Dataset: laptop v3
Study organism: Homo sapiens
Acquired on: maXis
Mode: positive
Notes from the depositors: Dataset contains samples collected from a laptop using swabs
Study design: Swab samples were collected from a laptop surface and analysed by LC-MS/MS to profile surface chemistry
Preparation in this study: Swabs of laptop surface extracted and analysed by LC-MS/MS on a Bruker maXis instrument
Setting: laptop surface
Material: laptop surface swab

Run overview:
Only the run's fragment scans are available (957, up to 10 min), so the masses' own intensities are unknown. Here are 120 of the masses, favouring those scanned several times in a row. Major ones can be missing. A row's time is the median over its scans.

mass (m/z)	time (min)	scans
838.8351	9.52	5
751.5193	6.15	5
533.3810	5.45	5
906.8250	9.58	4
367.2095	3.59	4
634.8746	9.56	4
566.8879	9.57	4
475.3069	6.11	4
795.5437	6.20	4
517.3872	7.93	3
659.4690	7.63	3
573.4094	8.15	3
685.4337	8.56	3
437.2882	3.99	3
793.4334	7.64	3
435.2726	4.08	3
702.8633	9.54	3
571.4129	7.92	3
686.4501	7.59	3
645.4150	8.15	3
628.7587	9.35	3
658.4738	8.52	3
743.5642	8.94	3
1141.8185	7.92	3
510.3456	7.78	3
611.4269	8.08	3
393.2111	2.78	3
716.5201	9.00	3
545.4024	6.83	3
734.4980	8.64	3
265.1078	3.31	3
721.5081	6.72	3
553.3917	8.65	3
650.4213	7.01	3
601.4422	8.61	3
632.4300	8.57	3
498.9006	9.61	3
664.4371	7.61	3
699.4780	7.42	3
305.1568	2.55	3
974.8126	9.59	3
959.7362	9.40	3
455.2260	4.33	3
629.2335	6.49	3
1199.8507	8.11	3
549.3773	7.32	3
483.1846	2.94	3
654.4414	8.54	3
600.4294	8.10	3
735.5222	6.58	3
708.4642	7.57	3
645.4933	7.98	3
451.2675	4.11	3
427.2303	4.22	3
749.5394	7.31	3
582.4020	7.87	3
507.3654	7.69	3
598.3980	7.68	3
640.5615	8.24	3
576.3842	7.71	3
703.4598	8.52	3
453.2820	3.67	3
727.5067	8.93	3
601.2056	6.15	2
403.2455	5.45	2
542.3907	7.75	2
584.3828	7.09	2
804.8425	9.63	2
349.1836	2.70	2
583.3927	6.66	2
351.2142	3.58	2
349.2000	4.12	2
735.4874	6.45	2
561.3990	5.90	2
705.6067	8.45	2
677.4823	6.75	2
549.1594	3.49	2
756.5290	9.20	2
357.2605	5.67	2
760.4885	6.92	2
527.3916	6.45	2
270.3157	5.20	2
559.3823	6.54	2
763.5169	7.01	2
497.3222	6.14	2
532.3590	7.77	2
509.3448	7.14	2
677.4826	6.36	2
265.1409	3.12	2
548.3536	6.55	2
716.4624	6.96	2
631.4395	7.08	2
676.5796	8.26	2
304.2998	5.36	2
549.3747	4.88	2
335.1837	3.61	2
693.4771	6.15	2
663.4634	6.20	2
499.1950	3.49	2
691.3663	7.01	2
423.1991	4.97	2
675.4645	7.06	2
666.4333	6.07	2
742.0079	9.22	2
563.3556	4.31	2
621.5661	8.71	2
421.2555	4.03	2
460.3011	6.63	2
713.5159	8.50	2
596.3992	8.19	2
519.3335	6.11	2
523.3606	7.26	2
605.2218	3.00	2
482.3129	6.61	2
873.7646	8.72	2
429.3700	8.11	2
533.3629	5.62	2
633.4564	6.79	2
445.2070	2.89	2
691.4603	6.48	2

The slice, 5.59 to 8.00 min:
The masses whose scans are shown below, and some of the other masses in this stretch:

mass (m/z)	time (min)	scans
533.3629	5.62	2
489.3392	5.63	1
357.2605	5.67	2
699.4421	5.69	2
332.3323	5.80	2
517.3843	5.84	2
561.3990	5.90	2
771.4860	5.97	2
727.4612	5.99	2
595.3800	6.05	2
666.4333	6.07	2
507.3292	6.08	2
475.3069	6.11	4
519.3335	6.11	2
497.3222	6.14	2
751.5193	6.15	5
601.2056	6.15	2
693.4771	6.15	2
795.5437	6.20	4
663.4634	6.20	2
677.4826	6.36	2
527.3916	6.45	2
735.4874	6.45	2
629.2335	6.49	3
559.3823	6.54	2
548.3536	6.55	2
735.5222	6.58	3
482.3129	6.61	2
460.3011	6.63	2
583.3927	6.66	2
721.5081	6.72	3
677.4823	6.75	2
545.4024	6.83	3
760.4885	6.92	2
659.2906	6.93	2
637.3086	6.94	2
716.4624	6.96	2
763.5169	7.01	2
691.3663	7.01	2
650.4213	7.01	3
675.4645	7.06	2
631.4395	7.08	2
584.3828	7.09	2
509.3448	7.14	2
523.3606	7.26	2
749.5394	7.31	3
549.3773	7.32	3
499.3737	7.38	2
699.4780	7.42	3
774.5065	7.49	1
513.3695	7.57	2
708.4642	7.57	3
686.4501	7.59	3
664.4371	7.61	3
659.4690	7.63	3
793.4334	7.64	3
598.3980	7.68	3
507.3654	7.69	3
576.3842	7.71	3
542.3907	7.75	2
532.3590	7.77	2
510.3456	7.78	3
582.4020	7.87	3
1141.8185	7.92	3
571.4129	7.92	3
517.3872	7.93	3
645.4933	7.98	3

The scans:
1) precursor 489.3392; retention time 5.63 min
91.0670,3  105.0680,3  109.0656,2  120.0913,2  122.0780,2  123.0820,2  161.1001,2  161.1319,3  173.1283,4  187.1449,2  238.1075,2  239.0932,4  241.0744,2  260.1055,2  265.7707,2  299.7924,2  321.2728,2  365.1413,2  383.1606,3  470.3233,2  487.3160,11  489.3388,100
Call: By mass alone: 161.1319 C12H17+, 109.0656 C7H9O+. Formula: undetermined. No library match.

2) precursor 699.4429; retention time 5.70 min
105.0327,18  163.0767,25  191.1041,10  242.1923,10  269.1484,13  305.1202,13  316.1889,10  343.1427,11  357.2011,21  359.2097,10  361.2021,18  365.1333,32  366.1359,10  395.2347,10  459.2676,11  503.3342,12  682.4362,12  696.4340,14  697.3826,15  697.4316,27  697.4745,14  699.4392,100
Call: Formula: undetermined. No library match.

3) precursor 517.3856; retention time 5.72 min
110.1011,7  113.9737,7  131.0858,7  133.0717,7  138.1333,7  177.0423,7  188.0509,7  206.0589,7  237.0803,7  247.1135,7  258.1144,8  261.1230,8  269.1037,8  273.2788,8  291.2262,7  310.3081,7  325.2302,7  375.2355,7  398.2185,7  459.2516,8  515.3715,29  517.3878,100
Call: By mass alone: 131.0858 C10H11+. Formula: undetermined. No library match.

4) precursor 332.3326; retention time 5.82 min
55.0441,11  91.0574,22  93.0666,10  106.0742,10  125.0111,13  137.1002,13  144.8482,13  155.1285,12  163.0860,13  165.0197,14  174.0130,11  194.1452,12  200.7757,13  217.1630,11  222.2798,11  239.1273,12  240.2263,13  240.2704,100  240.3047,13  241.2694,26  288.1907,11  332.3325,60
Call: Best ion formula, uncertain: C23H42N+. Some main peaks are unassigned, so the spectrum may be mixed.

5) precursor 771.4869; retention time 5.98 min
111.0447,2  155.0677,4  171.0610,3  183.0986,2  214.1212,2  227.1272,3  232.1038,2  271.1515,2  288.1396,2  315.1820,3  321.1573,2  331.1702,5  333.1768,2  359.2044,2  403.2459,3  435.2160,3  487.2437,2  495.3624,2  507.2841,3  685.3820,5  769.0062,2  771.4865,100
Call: Best ion formula, uncertain: C39H72NaO13+.
Candidates for C39H72O13 [M+Na]+, with the chance of each: 0.20 CCCCCCCCCc1ccc(OCCOCCOCCOCCOCCOCCOCCOCCOCCOCCOCCOCCO)cc1; 0.04 CCCCCCCCCc1ccccc1OOCCOCCOCCOCCOCCOCCOCCOCCOCCOCCOCCOCC; 0.76 none of these
Peak formulas, by exact mass: 111.0447 = C6H7O2+; 155.0677 = C6H12NaO3+; 183.0986 = C8H16NaO3+; 227.1272 = C12H19O4+; 271.1515 = C12H24NaO5+; 315.1820 = C16H27O6+; 331.1702 = C23H23O2+; 495.3624 = C27H52NaO6+; 771.4865 = precursor

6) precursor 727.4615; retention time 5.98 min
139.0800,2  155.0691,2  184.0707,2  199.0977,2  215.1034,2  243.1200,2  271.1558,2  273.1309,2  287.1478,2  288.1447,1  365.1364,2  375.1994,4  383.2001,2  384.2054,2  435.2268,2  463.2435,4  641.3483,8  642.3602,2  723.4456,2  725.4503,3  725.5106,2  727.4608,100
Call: Best ion formula, uncertain: C39H67O12+. A better scan would help confirm this.

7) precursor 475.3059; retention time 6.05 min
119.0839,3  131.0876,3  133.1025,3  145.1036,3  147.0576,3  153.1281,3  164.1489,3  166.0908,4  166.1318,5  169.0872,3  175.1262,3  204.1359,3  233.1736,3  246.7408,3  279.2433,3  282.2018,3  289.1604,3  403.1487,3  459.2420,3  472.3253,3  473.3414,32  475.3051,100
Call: Best ion formula, uncertain: C28H43O6+. A better scan would help confirm this.

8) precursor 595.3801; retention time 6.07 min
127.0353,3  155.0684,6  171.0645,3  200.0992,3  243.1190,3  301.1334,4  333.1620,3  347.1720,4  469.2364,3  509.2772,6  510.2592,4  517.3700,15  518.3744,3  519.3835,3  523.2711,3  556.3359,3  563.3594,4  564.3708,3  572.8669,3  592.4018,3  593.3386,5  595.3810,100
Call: The ion is C31H56NaO9+. A better scan would help confirm this.

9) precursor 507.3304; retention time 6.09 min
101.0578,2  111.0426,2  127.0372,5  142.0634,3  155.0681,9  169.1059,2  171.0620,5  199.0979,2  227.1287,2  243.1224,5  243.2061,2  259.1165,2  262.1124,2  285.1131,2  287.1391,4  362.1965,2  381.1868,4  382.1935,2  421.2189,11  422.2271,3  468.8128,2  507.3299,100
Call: Best ion formula, uncertain: C29H47O7+. A better scan would help confirm this.

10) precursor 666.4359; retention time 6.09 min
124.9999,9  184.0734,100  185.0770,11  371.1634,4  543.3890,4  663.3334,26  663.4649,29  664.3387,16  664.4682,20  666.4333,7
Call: Best ion formula, uncertain: C33H65NO10P+. Another ion of the same compound would help confirm this.

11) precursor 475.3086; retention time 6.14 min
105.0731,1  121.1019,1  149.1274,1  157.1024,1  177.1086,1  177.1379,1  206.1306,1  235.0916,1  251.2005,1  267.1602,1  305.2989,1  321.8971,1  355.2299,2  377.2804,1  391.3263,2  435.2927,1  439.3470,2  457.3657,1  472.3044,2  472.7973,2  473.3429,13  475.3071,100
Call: By mass alone: 149.1274 C6H17N2O2+, 121.1019 C9H13+. Formula: undetermined. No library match.

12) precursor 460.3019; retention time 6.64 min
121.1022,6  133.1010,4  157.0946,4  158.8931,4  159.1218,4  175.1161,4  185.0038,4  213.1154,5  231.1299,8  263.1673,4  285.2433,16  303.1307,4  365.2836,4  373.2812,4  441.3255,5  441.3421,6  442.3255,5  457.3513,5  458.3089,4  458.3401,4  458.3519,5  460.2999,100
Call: By mass alone: 133.1010 C10H13+. Formula: undetermined. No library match.

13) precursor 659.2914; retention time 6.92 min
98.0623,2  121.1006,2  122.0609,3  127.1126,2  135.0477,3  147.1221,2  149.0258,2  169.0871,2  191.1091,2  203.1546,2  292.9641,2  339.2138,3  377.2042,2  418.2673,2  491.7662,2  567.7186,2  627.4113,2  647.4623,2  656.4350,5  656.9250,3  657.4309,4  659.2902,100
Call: Best ion formula, uncertain: C33H50NaO8P2+. Another ion of the same compound would help confirm this.

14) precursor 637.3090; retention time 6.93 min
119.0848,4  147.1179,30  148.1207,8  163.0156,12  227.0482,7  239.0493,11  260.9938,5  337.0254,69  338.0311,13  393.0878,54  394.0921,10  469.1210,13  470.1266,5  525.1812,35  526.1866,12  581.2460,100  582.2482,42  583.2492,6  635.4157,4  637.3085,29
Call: Best ion formula, uncertain: C33H51O8P2+.
Candidates for C33H50O8P2 [M+H]+, with the chance of each: 0.47 CC(C)(C)c1ccc(OP2(=O)OCC3(CO2)COP(=O)(Oc2ccc(C(C)(C)C)cc2C(C)(C)C)OC3)c(C(C)(C)C)c1; 0.53 none of these
Peak formulas, by exact mass: 119.0848 = C9H11+; 163.0156 = C5H8O4P+; 393.0878 = C15H23O8P2+; 525.1812 = C25H35O8P2+ (C8H16 lost); 581.2460 = C29H43O8P2+ (C4H8 lost); 637.3085 = precursor

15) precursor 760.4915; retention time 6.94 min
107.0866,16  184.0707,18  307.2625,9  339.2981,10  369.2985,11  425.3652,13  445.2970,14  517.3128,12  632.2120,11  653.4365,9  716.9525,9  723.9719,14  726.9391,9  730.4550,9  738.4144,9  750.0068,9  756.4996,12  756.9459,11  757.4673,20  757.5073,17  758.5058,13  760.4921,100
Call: Best ion formula, uncertain: C43H71NO8P+.

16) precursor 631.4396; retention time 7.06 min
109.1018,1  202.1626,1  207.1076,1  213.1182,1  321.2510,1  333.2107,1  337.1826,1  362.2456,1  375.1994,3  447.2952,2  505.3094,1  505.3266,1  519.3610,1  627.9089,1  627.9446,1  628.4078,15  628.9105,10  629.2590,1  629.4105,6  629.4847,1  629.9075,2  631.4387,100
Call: Best ion formula, uncertain: C32H64NaO10+.

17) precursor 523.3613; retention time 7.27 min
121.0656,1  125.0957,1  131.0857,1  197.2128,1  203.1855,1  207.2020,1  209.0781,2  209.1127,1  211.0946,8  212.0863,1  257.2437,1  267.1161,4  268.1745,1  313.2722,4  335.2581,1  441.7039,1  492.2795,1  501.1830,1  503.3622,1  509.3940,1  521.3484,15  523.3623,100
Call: Best ion formula, uncertain: C28H52NaO7+. A better scan would help confirm this.

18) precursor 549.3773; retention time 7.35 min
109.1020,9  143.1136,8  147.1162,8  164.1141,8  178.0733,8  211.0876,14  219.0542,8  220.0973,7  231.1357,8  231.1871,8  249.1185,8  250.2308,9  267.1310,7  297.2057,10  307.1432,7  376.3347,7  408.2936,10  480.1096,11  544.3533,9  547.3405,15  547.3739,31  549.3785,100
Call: By mass alone: 147.1162 C11H15+, 109.1020 C8H13+. Formula: undetermined. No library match.

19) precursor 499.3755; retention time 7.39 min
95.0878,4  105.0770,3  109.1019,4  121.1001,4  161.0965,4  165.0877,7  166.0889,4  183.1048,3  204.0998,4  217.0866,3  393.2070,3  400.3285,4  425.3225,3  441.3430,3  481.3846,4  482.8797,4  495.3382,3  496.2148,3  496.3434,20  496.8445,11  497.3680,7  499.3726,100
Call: Best ion formula, uncertain: C30H52NaO4+. A better scan would help confirm this.

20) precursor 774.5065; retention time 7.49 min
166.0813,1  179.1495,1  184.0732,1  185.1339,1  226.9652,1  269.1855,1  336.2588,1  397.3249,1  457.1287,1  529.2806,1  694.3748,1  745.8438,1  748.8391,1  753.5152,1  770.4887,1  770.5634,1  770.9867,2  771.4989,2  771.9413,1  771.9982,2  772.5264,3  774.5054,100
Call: Best ion formula, uncertain: C44H73NO8P+.

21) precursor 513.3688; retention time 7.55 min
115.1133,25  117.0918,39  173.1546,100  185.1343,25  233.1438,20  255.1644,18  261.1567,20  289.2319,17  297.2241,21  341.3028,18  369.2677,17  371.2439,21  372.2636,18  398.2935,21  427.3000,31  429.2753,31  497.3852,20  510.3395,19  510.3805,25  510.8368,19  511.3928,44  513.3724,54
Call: By mass alone: 173.1546 C10H21O2+, 117.0918 C6H13O2+. Formula: undetermined. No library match.

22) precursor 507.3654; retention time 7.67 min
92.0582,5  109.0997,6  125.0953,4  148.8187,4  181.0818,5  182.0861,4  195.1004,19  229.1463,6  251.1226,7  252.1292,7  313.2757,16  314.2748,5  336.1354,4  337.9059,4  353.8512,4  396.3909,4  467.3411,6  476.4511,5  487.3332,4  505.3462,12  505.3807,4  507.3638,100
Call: Best ion formula, uncertain: C28H52NaO6+. The call may need more than this one scan.

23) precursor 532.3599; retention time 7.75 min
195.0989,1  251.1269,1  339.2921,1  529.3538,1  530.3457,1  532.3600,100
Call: Best ion formula, uncertain: C29H51NNaO6+.
Peak formulas, by exact mass: 195.0989 = C9H16NaO3+; 251.1269 = C14H19O4+; 532.3600 = precursor

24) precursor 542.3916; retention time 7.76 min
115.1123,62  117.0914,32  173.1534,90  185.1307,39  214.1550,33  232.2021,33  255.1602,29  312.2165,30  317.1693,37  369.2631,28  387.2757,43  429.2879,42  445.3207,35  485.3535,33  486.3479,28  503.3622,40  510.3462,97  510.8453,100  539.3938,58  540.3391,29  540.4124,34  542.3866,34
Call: By mass alone: 117.0914 C6H13O2+, 115.1123 C7H15O+. Formula: undetermined. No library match.

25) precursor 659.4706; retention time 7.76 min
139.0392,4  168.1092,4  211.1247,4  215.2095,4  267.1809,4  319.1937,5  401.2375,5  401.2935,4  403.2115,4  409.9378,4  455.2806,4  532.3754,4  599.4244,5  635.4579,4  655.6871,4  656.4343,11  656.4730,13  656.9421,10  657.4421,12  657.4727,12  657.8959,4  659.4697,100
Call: By mass alone: 139.0392 C7H7O3+. Formula: undetermined. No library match.

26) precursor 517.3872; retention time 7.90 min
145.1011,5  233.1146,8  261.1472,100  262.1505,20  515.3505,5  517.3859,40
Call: Likely formula C30H54O5 ([M+Na]+, ion C30H54NaO5+). A better scan would help confirm this.
Peak formulas, by exact mass: 145.1011 = C11H13+; 233.1146 = C12H18NaO3+; 517.3859 = precursor

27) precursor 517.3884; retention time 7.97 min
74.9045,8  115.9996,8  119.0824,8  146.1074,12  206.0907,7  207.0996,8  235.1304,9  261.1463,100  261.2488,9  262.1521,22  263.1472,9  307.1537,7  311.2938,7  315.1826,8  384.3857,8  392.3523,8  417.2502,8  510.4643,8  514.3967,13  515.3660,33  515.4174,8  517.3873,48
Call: Likely formula C30H54O5 ([M+Na]+, ion C30H54NaO5+). A better scan would help confirm this.
Peak formulas, by exact mass: 207.0996 = C10H16NaO3+; 235.1304 = C12H20NaO3+; 261.1463 = C14H22NaO3+; 311.2938 = C20H39O2+; 517.3873 = precursor

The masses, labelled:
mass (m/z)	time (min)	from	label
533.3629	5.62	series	likely an ethoxylated polymer, one of a series 44.026 Da apart in neutral mass
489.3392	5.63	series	likely an ethoxylated polymer, one of a series 44.026 Da apart in neutral mass
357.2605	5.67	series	likely an ethoxylated polymer, one of a series 44.026 Da apart in neutral mass
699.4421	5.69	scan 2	not assigned
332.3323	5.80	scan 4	tentatively C23H42N+ (the spectrum may be mixed)
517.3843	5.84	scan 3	not assigned
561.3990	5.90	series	likely an ethoxylated polymer, one of a series 44.026 Da apart in neutral mass
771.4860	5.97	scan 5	tentatively C39H72NaO13+, in a PEG-type series, so probably a contaminant
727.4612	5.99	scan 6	tentatively C39H67O12+, in a PEG-type series, so probably a contaminant
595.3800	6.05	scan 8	probably C31H56NaO9+, in a PEG-type series, so probably a contaminant
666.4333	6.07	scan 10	tentatively C33H65NO10P+
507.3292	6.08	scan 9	tentatively C29H47O7+, in a PEG-type series, so probably a contaminant
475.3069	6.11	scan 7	tentatively C28H43O6+
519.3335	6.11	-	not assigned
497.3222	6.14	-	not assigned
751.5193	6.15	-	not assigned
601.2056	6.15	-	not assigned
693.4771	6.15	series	likely an ethoxylated polymer, one of a series 44.026 Da apart in neutral mass
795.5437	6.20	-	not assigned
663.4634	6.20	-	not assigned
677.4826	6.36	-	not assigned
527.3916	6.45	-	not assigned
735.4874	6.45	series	likely an ethoxylated polymer, one of a series 44.026 Da apart in neutral mass
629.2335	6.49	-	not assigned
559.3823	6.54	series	likely an ethoxylated polymer, one of a series 44.026 Da apart in neutral mass
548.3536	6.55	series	likely an ethoxylated polymer, one of a series 44.026 Da apart in neutral mass
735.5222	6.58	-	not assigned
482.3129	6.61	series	likely an ethoxylated polymer, one of a series 44.026 Da apart in neutral mass
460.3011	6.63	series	likely an ethoxylated polymer, one of a series 44.026 Da apart in neutral mass
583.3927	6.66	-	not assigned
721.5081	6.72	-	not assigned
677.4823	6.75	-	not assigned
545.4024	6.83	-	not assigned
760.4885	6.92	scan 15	tentatively C43H71NO8P+, in a PEG-type series, so probably a contaminant
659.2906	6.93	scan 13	tentatively C33H50NaO8P2+
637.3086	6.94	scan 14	tentatively C33H51O8P2+
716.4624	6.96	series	likely an ethoxylated polymer, one of a series 44.026 Da apart in neutral mass
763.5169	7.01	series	likely an ethoxylated polymer, one of a series 44.026 Da apart in neutral mass
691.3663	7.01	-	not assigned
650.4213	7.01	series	likely an ethoxylated polymer, one of a series 44.026 Da apart in neutral mass
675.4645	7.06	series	likely an ethoxylated polymer, one of a series 44.026 Da apart in neutral mass
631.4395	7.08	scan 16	tentatively C32H64NaO10+, in a PEG-type series, so probably a contaminant
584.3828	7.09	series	likely an ethoxylated polymer, one of a series 44.026 Da apart in neutral mass
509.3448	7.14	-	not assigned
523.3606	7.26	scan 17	tentatively C28H52NaO7+
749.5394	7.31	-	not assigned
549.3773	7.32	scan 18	not assigned
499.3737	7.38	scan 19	tentatively C30H52NaO4+
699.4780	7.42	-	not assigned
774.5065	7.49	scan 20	tentatively C44H73NO8P+, in a PEG-type series, so probably a contaminant
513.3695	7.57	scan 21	not assigned
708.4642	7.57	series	likely an ethoxylated polymer, one of a series 44.026 Da apart in neutral mass
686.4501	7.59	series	likely an ethoxylated polymer, one of a series 44.026 Da apart in neutral mass
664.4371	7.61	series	likely an ethoxylated polymer, one of a series 44.026 Da apart in neutral mass
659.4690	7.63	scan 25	not assigned
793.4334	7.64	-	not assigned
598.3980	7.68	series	likely an ethoxylated polymer, one of a series 44.026 Da apart in neutral mass
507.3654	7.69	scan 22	tentatively C28H52NaO6+
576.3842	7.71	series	likely an ethoxylated polymer, one of a series 44.026 Da apart in neutral mass
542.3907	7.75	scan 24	not assigned
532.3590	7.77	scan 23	tentatively C29H51NNaO6+, in a PEG-type series, so probably a contaminant
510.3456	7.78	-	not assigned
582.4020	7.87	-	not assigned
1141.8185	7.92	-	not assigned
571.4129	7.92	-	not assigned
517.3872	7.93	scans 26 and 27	probably C30H54O5 [M+Na]+
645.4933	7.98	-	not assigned